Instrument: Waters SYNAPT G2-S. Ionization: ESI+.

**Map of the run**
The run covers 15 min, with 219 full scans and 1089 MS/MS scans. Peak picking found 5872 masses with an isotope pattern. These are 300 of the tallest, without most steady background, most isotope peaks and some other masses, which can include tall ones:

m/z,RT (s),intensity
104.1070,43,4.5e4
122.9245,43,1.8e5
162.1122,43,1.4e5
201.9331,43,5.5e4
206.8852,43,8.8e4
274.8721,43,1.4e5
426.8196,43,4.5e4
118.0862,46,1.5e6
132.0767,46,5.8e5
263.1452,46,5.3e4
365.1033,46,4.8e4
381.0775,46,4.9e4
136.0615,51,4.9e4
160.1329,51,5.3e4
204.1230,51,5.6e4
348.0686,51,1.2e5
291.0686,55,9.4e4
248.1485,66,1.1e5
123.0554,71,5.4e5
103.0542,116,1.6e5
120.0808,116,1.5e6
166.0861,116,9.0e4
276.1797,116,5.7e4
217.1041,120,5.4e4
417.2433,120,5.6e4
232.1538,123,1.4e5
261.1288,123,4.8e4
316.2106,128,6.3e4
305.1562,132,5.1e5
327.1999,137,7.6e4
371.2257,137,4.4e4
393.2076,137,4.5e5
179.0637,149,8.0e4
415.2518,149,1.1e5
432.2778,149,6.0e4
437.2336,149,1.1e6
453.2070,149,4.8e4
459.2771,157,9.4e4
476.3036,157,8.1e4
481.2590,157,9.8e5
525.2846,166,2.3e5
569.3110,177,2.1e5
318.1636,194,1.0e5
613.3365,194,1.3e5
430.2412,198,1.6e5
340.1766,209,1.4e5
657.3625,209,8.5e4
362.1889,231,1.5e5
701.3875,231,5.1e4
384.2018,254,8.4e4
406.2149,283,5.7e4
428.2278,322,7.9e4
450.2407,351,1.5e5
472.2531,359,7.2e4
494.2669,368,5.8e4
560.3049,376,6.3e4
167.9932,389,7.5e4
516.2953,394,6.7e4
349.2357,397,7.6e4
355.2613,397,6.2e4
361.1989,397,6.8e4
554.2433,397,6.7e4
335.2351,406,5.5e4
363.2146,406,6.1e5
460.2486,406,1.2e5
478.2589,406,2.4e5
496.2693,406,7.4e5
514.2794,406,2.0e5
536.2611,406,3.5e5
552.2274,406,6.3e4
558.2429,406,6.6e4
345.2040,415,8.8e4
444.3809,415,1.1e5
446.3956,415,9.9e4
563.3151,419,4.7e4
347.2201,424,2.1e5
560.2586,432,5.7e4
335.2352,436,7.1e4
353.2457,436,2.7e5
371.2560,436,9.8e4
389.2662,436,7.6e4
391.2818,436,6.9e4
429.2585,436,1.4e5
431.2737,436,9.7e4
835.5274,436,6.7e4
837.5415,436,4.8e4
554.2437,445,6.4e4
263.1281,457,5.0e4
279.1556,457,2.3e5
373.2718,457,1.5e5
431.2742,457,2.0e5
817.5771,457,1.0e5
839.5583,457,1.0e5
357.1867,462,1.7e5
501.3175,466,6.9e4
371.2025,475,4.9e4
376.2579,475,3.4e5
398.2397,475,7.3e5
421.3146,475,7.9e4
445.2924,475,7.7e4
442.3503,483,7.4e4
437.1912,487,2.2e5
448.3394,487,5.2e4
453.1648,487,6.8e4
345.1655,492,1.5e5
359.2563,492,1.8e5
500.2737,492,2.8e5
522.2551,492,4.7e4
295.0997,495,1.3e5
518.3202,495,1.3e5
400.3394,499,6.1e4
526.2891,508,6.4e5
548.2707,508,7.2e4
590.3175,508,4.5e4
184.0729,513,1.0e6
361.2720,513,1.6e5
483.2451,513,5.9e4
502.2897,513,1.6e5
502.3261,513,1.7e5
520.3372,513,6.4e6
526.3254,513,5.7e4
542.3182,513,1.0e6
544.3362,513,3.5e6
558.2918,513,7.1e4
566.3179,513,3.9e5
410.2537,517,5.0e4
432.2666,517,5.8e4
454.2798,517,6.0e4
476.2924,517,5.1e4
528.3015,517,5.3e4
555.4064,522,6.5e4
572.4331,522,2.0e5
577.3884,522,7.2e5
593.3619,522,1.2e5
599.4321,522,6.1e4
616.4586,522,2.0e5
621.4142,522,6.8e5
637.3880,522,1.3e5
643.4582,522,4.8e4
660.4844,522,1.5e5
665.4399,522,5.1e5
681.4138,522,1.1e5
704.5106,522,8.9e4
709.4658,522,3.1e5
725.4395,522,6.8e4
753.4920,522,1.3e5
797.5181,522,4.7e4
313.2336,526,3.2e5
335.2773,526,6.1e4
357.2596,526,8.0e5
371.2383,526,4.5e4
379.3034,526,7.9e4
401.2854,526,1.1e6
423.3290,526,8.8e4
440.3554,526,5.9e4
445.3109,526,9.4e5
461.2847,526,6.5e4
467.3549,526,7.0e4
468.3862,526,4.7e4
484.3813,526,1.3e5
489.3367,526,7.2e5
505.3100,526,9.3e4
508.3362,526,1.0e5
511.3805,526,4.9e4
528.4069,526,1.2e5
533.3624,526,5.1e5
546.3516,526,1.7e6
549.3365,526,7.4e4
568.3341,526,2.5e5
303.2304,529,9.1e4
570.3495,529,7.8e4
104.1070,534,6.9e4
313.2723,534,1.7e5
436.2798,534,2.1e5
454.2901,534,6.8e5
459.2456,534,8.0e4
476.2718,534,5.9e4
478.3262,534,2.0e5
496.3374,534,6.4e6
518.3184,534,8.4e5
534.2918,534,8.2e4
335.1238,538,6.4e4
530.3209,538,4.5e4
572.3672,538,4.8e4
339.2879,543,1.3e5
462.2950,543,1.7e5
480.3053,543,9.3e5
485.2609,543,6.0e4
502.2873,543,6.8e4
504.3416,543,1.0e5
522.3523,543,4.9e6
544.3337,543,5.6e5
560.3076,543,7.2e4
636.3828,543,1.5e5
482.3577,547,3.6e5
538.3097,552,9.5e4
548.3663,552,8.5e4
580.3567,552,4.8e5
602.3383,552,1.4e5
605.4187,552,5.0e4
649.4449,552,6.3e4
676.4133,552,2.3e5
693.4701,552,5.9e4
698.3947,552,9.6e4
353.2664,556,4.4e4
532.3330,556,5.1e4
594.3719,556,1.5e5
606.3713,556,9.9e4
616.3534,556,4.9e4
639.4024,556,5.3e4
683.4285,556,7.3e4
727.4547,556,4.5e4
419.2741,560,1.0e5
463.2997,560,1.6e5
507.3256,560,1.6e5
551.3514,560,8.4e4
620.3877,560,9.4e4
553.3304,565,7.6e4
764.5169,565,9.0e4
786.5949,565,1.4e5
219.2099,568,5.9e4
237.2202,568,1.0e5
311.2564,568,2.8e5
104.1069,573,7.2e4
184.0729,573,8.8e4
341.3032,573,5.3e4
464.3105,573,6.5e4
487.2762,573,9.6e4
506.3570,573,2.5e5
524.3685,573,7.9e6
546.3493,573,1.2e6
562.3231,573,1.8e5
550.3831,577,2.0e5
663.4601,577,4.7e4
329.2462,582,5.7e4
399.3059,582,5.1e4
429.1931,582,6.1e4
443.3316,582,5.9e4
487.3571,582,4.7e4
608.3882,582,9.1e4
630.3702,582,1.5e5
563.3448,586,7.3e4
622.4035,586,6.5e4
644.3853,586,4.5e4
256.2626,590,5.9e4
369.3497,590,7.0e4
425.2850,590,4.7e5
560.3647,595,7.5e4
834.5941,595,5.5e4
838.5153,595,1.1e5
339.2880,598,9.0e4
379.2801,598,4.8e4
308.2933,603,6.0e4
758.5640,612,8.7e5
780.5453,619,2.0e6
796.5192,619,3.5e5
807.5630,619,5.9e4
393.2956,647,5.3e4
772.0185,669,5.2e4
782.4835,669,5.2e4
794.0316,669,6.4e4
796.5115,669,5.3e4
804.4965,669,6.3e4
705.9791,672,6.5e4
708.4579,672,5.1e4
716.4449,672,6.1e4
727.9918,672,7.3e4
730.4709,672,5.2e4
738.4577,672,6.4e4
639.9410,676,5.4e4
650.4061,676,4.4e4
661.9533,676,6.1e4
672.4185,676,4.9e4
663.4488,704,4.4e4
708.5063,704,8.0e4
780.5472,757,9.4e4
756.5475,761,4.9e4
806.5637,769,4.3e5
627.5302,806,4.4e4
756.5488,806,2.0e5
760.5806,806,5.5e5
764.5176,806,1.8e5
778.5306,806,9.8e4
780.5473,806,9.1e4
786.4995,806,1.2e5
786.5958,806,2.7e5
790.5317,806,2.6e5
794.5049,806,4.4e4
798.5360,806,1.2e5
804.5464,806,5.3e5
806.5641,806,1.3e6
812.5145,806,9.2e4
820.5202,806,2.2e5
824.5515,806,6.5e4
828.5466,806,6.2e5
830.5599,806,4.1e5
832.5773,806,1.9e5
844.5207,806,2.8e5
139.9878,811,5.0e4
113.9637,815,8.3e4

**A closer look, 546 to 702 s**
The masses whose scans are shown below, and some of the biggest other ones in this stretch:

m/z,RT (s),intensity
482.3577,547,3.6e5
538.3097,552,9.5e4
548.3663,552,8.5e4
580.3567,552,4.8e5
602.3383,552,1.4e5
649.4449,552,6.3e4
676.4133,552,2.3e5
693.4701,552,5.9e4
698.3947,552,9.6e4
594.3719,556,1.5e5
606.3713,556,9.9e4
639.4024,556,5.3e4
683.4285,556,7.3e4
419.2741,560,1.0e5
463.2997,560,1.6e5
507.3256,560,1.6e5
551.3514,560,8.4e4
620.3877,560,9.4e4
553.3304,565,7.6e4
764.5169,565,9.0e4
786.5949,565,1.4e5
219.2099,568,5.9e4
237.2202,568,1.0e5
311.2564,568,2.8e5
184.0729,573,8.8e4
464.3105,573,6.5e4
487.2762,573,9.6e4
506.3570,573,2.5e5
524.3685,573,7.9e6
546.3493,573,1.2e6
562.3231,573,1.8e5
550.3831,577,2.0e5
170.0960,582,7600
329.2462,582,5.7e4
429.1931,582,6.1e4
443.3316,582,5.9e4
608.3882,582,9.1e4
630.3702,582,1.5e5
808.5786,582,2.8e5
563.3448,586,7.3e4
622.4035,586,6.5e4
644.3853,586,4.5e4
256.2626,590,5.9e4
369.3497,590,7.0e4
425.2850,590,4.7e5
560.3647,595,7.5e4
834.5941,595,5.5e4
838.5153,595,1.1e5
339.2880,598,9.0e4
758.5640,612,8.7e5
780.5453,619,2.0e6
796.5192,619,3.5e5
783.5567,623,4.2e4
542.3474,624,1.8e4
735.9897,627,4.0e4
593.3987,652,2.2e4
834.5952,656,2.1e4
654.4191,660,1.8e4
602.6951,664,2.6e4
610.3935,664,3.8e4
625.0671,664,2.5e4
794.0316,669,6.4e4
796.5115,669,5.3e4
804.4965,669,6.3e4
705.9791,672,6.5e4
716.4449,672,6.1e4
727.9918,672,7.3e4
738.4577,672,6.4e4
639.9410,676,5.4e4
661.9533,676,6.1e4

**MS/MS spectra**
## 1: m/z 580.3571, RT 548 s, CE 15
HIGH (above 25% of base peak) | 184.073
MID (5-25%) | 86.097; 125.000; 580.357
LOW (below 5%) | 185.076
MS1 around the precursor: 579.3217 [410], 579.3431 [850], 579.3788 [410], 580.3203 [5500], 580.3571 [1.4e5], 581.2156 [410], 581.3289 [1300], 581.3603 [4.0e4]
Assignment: Ion C28H55NO9P+, likely [M+H]+ of C28H54NO9P; structure open.
Peak formulas, by exact mass:
- m/z 580.357 C28H55NO9P+ (precursor)
- m/z 184.073 C5H15NO4P+
- m/z 125.000 C2H6O4P+
- m/z 86.097 C5H12N+

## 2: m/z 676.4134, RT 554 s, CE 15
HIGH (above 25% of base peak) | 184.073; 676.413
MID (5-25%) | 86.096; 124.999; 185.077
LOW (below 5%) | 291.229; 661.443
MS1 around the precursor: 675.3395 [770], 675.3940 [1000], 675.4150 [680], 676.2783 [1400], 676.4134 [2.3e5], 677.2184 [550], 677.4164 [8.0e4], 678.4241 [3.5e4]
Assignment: Likely the lipid PC 26:3;O2 (C34H62NO10P, [M+H]+).
Peak formulas, by exact mass:
- m/z 676.413 C34H63NO10P+ (precursor)
- m/z 184.073 C5H15NO4P+
- m/z 124.999 C2H6O4P+
- m/z 86.096 C5H12N+

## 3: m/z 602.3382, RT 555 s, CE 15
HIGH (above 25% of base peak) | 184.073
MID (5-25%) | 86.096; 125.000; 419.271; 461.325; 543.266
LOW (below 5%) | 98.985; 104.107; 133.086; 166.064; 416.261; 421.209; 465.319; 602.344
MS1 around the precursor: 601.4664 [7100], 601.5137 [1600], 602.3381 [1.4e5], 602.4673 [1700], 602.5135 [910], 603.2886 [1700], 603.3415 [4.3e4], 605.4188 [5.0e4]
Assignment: Comes out with scan 1, and together they fit one molecule, C28H54NO9P, as [M+H]+ there and [M+Na]+ here. That would make the ion C28H54NNaO9P+.
Peak formulas, by exact mass:
- m/z 602.344 C28H54NNaO9P+ (precursor)
- m/z 543.266 C25H45NaO9P+
- m/z 419.271 C25H40O3P+
- m/z 86.096 C5H12N+

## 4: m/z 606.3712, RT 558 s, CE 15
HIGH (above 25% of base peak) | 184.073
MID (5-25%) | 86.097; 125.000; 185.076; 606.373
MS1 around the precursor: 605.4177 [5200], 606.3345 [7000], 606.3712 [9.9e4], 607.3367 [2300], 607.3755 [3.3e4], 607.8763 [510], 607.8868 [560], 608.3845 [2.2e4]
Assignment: Tentatively the lipid PC 22:2;O (C30H56NO9P, [M+H]+).
Peak formulas, by exact mass:
- m/z 606.373 C30H57NO9P+ (precursor)
- m/z 184.073 C5H15NO4P+
- m/z 125.000 C2H6O4P+
- m/z 86.097 C5H12N+

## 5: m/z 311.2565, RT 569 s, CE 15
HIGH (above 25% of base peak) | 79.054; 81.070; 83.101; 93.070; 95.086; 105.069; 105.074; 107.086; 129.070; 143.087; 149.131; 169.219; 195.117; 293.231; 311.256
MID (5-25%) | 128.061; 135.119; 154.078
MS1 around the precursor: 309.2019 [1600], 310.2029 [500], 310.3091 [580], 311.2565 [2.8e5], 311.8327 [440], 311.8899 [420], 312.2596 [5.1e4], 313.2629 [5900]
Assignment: Ion formula probably C19H35O3+. Some main peaks are unassigned, so the spectrum may be mixed.

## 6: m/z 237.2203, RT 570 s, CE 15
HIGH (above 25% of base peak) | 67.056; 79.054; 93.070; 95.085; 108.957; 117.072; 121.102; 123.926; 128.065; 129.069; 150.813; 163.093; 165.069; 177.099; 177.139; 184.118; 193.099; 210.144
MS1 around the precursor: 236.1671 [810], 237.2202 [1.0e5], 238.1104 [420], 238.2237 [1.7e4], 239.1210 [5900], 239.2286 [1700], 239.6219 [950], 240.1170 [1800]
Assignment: Ion formula probably C16H29O+. Some main peaks are unassigned, so the spectrum may be mixed.

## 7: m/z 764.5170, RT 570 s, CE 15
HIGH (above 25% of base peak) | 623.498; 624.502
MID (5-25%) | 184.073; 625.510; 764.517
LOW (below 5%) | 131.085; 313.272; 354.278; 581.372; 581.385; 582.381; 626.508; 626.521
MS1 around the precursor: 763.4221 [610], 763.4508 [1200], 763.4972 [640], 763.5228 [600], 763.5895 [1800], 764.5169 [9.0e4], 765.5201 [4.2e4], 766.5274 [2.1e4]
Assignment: Composition C43H75NO8P+; not identified further.

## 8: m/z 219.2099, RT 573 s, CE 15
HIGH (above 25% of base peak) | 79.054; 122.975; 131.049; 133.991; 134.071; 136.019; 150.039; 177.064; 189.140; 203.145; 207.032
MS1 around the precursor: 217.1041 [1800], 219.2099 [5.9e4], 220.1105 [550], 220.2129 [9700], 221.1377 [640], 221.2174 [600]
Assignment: Ion formula probably C16H27+. This ion alone may not settle the call. Some main peaks are unassigned, so the spectrum may be mixed.

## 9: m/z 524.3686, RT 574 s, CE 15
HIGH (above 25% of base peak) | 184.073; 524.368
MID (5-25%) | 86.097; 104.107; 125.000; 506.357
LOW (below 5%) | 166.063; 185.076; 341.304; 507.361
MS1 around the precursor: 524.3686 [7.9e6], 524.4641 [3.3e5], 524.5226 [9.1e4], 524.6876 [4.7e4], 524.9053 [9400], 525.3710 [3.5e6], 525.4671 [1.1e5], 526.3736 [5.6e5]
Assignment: LPC 18:0, C26H54NO7P, [M+H]+; lysophosphatidylcholine by its class-specific fragments. The spectrum gives chain length, not branching or attachment site.
Peak formulas, by exact mass:
- m/z 524.368 C26H55NO7P+ (precursor)
- m/z 506.357 C26H53NO6P+
- m/z 184.073 C5H15NO4P+
- m/z 125.000 C2H6O4P+
- m/z 104.107 C5H14NO+
- m/z 86.097 C5H12N+

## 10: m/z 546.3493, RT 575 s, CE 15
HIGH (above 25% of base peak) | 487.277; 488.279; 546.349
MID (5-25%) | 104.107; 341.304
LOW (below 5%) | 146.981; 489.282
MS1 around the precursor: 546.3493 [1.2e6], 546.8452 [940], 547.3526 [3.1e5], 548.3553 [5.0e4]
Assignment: Comes out with scan 9, and the two masses fit one molecule, C26H54NO7P, as [M+H]+ there and [M+Na]+ here. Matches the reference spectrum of LPC 18:0: C26H54NO7P, ion [M+Na]+.
Peak formulas, by exact mass:
- m/z 546.349 C26H54NNaO7P+ (precursor)
- m/z 487.277 C23H45NaO7P+
- m/z 341.304 C21H41O3+
- m/z 146.981 C2H5NaO4P+
- m/z 104.107 C5H14NO+

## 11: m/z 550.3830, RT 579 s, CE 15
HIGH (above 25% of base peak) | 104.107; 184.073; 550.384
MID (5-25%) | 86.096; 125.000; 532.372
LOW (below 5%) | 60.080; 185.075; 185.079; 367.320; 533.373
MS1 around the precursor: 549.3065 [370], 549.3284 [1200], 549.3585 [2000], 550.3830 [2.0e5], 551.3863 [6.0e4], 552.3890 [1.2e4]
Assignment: Level 3: LPC 20:1 | C28H56NO7P | [M+H]+.
Peak formulas, by exact mass:
- m/z 550.384 C28H57NO7P+ (precursor)
- m/z 184.073 C5H15NO4P+
- m/z 125.000 C2H6O4P+
- m/z 104.107 C5H14NO+
- m/z 86.096 C5H12N+

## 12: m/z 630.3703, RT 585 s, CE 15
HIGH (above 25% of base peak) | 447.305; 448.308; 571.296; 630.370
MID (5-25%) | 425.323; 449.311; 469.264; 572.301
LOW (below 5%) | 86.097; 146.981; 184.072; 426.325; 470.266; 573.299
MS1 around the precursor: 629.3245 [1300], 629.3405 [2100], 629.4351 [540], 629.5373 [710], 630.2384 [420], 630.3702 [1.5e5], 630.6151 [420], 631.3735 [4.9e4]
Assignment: Composition C30H58NNaO9P+; not identified further. This ion alone may not settle the call.

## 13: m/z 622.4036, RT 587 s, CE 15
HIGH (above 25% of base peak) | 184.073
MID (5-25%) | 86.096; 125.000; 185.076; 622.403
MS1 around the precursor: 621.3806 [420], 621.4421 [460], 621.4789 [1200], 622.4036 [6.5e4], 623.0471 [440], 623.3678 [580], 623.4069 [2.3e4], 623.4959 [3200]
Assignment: Ion C31H61NO9P+, likely [M]+ of C31H61NO9P; structure open. Class: Glycerophospholipids.
Peak formulas, by exact mass:
- m/z 622.403 C31H61NO9P+ (precursor)
- m/z 184.073 C5H15NO4P+
- m/z 125.000 C2H6O4P+
- m/z 86.096 C5H12N+

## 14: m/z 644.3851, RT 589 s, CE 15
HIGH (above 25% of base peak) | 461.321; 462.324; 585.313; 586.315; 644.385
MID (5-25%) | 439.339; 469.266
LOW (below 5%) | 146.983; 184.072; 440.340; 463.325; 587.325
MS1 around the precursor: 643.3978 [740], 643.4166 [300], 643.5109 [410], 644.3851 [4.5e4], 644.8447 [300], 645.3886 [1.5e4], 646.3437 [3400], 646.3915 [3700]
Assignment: Lipid PC 23:1;O (C31H60NO9P, [M+Na]+); chains and positions are not fixed.
Peak formulas, by exact mass:
- m/z 644.385 C31H60NNaO9P+ (precursor)
- m/z 585.313 C28H51NaO9P+
- m/z 469.266 C23H43NaO6P+
- m/z 461.321 C26H46NaO5+

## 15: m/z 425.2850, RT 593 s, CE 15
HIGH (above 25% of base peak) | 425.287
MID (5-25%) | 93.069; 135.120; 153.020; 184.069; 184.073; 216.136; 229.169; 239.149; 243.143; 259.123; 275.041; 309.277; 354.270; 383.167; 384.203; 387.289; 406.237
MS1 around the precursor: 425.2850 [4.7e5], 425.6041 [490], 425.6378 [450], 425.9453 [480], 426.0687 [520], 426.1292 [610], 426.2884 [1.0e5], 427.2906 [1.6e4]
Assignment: No confident match or formula.

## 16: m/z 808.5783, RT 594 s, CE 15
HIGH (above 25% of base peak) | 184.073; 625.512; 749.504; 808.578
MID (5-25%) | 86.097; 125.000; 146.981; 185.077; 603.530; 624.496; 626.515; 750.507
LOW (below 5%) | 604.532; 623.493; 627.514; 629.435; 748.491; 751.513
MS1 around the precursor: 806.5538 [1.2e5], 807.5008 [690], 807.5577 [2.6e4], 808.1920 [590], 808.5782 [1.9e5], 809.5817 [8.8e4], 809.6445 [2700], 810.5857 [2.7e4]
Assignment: Ion formula probably C44H84NNaO8P+. A better scan would help confirm this.
Peak formulas, by exact mass:
- m/z 808.578 C44H84NNaO8P+ (precursor)
- m/z 603.530 C37H72NaO4+
- m/z 146.981 C2H5NaO4P+
- m/z 86.097 C5H12N+

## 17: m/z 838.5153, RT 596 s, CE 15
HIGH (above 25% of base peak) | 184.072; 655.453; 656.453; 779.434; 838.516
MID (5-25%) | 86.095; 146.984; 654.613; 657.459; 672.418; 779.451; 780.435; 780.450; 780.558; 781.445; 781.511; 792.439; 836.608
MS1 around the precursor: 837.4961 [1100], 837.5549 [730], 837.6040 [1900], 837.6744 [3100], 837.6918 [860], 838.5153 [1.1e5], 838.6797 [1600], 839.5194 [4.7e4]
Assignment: Ion formula probably C43H78NNaO11P+.
Peak formulas, by exact mass:
- m/z 838.516 C43H78NNaO11P+ (precursor)
- m/z 781.445 C39H69NNaO11P+•
- m/z 672.418 C33H64NNaO9P+
- m/z 146.984 C4H4O4P+

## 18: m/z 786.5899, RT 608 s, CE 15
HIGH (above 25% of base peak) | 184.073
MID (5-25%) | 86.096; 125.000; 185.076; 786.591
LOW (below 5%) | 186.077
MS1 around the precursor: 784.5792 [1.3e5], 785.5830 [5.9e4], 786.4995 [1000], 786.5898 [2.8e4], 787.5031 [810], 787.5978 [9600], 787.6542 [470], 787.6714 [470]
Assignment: Composition C44H85NO8P+; not identified further.
Peak formulas, by exact mass:
- m/z 184.073 C5H15NO4P+
- m/z 125.000 C2H6O4P+
- m/z 86.096 C5H12N+

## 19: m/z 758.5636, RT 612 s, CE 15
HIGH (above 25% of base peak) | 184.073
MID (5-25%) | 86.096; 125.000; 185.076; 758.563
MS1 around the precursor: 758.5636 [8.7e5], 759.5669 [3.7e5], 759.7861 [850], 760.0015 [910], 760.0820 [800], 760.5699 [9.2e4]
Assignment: Lipid: PC 34:2 (C42H80NO8P, [M+H]+).
Peak formulas, by exact mass:
- m/z 758.563 C42H81NO8P+ (precursor)
- m/z 184.073 C5H15NO4P+
- m/z 125.000 C2H6O4P+
- m/z 86.096 C5H12N+

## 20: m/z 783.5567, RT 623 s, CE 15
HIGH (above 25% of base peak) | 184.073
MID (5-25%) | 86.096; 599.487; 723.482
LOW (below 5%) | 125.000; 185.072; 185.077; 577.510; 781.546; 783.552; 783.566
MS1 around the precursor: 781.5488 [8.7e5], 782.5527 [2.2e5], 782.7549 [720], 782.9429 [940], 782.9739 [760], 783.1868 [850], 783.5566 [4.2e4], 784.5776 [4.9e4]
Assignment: Ion formula probably C43H80N2O8P+. This ion alone may not settle the call.
Peak formulas, by exact mass:
- m/z 783.566 C43H80N2O8P+ (precursor)
- m/z 184.073 C5H15NO4P+
- m/z 125.000 C2H6O4P+
- m/z 86.096 C5H12N+

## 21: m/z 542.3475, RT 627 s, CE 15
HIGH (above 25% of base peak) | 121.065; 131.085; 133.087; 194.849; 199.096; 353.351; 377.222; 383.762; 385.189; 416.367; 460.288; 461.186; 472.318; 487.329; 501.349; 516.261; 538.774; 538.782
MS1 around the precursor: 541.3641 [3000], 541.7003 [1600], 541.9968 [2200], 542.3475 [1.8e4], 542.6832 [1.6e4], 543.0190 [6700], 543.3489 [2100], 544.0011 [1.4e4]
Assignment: No confident match or formula. The spectrum may be mixed.

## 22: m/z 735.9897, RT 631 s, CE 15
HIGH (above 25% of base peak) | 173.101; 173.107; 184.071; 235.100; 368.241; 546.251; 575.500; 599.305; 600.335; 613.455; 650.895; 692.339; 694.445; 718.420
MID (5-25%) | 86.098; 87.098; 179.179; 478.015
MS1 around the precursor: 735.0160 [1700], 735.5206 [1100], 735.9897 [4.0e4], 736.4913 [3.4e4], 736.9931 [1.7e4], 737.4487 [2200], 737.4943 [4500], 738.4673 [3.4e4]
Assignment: No annotation. The spectrum may be mixed.

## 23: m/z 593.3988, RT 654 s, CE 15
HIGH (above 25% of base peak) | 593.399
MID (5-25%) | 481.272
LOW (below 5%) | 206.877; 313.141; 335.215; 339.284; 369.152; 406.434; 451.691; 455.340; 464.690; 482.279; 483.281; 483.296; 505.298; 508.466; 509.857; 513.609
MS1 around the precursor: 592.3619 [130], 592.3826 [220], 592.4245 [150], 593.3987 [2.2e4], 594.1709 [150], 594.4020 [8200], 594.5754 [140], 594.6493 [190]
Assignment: Composition C32H58NaO8+; not identified further. A better scan would help confirm this.

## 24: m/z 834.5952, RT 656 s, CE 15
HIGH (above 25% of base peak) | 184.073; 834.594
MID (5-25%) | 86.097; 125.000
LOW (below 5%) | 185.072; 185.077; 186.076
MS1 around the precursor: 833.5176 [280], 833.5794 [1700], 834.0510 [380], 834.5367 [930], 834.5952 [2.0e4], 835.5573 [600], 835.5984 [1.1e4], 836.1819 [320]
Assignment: Fragments are those of a phosphatidylcholine. Mass fits PC 40:6, C48H84NO8P, as [M+H]+.
Peak formulas, by exact mass:
- m/z 834.594 C48H85NO8P+ (precursor)
- m/z 184.073 C5H15NO4P+
- m/z 125.000 C2H6O4P+
- m/z 86.097 C5H12N+

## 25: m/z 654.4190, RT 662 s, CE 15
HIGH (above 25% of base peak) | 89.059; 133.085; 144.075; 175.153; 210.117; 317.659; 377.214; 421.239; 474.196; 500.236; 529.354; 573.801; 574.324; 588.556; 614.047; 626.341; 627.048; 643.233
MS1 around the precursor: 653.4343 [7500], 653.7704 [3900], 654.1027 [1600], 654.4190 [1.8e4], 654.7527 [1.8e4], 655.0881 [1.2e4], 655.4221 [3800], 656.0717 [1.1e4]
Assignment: Unknown. The spectrum may be mixed.

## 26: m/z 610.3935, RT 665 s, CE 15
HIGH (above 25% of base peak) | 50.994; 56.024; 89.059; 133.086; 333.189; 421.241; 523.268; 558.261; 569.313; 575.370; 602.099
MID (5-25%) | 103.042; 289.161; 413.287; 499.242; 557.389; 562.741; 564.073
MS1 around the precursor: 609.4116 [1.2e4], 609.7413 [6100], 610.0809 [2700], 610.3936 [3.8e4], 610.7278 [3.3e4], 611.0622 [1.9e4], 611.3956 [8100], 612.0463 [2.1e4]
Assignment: Not annotated. The spectrum may be mixed.

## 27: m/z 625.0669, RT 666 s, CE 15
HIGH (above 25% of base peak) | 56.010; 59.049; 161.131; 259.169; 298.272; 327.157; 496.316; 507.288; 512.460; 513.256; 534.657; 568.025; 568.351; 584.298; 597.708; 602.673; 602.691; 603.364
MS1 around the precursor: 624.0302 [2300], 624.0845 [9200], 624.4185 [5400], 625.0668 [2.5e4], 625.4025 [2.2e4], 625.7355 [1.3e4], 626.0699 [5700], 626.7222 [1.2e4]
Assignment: No annotation. The spectrum may be mixed.

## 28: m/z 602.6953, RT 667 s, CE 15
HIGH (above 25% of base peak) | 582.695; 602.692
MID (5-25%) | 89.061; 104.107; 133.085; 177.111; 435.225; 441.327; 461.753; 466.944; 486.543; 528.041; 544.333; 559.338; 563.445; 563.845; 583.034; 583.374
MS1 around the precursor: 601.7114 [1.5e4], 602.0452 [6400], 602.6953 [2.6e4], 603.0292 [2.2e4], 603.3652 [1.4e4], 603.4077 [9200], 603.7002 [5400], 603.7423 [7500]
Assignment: Unassigned. The spectrum may be mixed.

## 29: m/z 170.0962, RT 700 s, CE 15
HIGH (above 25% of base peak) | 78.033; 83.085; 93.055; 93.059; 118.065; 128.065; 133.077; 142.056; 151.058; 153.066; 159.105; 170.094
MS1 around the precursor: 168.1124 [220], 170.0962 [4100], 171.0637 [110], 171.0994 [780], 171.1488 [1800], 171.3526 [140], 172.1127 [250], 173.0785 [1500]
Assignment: Composition C12H12N+; not identified further. A better scan would help confirm this. Some main peaks are unassigned, so the spectrum may be mixed.

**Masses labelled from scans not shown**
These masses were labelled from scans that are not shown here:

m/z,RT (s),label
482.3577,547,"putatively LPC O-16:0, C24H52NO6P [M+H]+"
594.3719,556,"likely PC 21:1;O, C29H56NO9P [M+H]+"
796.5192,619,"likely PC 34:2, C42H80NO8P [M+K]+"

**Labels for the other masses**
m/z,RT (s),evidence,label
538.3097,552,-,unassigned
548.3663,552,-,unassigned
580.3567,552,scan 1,probably C28H54NO9P [M+H]+
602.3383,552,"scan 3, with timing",probably [M+Na]+ of the molecule that gives 580.3567 (C28H54NO9P)
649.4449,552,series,"likely an ethoxylated polymer, one of a series with steps of C2H4O"
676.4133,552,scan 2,"likely PC 26:3;O2, C34H62NO10P [M+H]+"
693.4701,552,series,"likely an ethoxylated polymer, one of a series with steps of C2H4O"
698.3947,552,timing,probably [M+Na]+ of the molecule that gives 676.4133 (likely PC 26:3;O2)
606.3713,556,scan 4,"tentatively PC 22:2;O, C30H56NO9P [M+H]+"
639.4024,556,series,"likely an ethoxylated polymer, one of a series with steps of C2H4O"
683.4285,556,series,"likely an ethoxylated polymer, one of a series with steps of C2H4O"
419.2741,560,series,"likely an ethoxylated polymer, one of a series with steps of C2H4O"
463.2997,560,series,"likely an ethoxylated polymer, one of a series with steps of C2H4O"
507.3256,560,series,"likely an ethoxylated polymer, one of a series with steps of C2H4O"
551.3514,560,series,"likely an ethoxylated polymer, one of a series with steps of C2H4O"
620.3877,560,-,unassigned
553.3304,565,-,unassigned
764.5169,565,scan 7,probably C43H75NO8P+
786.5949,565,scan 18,C44H85NO8P+
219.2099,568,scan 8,tentatively C16H27+ (the spectrum may be mixed)
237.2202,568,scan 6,tentatively C16H29O+ (the spectrum may be mixed)
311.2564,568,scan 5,tentatively C19H35O3+ (the spectrum may be mixed)
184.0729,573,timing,probably an in-source fragment of the molecule that gives 524.3685 (LPC 18:0)
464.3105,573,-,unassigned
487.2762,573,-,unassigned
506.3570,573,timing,probably [M+H-H2O]+ of the molecule that gives 524.3685 (LPC 18:0)
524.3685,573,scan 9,"LPC 18:0, C26H54NO7P [M+H]+"
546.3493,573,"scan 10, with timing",probably [M+Na]+ of the molecule that gives 524.3685 (LPC 18:0)
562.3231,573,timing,probably [M+K]+ of the molecule that gives 524.3685 (LPC 18:0)
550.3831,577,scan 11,"LPC 20:1, C28H56NO7P [M+H]+"
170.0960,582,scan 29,probably C12H12N+ (the spectrum may be mixed)
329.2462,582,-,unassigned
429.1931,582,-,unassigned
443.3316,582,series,"likely an ethoxylated polymer, one of a series with steps of C2H4O"
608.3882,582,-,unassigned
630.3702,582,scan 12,probably C30H58NNaO9P+
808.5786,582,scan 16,tentatively C44H84NNaO8P+
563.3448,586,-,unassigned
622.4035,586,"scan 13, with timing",probably [M+H]+ of the molecule that gives 644.3853 (PC 23:1;O)
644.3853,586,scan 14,"PC 23:1;O, C31H60NO9P [M+Na]+"
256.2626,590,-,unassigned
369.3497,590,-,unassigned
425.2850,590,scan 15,unassigned
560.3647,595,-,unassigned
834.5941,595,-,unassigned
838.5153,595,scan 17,tentatively C43H78NNaO11P+
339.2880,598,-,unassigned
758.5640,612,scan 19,"PC 34:2, C42H80NO8P [M+H]+"
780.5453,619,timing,probably [M+Na]+ of the molecule that gives 796.5192 (likely PC 34:2)
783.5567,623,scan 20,tentatively C43H80N2O8P+
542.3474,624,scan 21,unassigned
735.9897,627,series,"likely an ethoxylated polymer, one of a series with steps of C2H4O"
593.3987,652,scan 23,probably C32H58NaO8+
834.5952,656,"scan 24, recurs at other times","PC 40:6, C48H84NO8P [M+H]+ (perhaps background, or a peak's tail)"
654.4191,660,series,"likely an ethoxylated polymer, one of a series with steps of C2H4O"
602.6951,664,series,"likely an ethoxylated polymer, one of a series with steps of C2H4O"
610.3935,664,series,"likely an ethoxylated polymer, one of a series with steps of C2H4O"
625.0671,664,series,"likely an ethoxylated polymer, one of a series with steps of C2H4O"
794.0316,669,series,"likely an ethoxylated polymer, one of a series with steps of C2H4O"
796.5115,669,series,"likely an ethoxylated polymer, one of a series with steps of C2H4O"
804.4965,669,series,"likely an ethoxylated polymer, one of a series with steps of C2H4O"
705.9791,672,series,"likely an ethoxylated polymer, one of a series with steps of C2H4O"
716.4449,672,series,"likely an ethoxylated polymer, one of a series with steps of C2H4O"
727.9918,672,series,"likely an ethoxylated polymer, one of a series with steps of C2H4O"
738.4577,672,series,"likely an ethoxylated polymer, one of a series with steps of C2H4O"
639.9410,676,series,"likely an ethoxylated polymer, one of a series with steps of C2H4O"
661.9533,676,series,"likely an ethoxylated polymer, one of a series with steps of C2H4O"

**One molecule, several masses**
- At 552 s, 2 masses probably come from one molecule, likely PC 26:3;O2 (C34H62NO10P): 676.4133 [M+H]+ and 698.3947 [M+Na]+.
- At 552 s, 2 masses probably come from one molecule, C28H54NO9P: 580.3567 [M+H]+ and 602.3383 [M+Na]+.
- At 573 s, 5 masses probably come from one molecule, LPC 18:0 (C26H54NO7P): 524.3685 [M+H]+, 546.3493 [M+Na]+, 562.3231 [M+K]+, 506.3570 [M+H-H2O]+ and 184.0729 fragment.
- At 586 s, 2 masses probably come from one molecule, PC 23:1;O (C31H60NO9P): 644.3853 [M+Na]+ and 622.4035 [M+H]+.
- At 619 s, 2 masses probably come from one molecule, likely PC 34:2 (C42H80NO8P): 796.5192 [M+K]+ and 780.5453 [M+Na]+.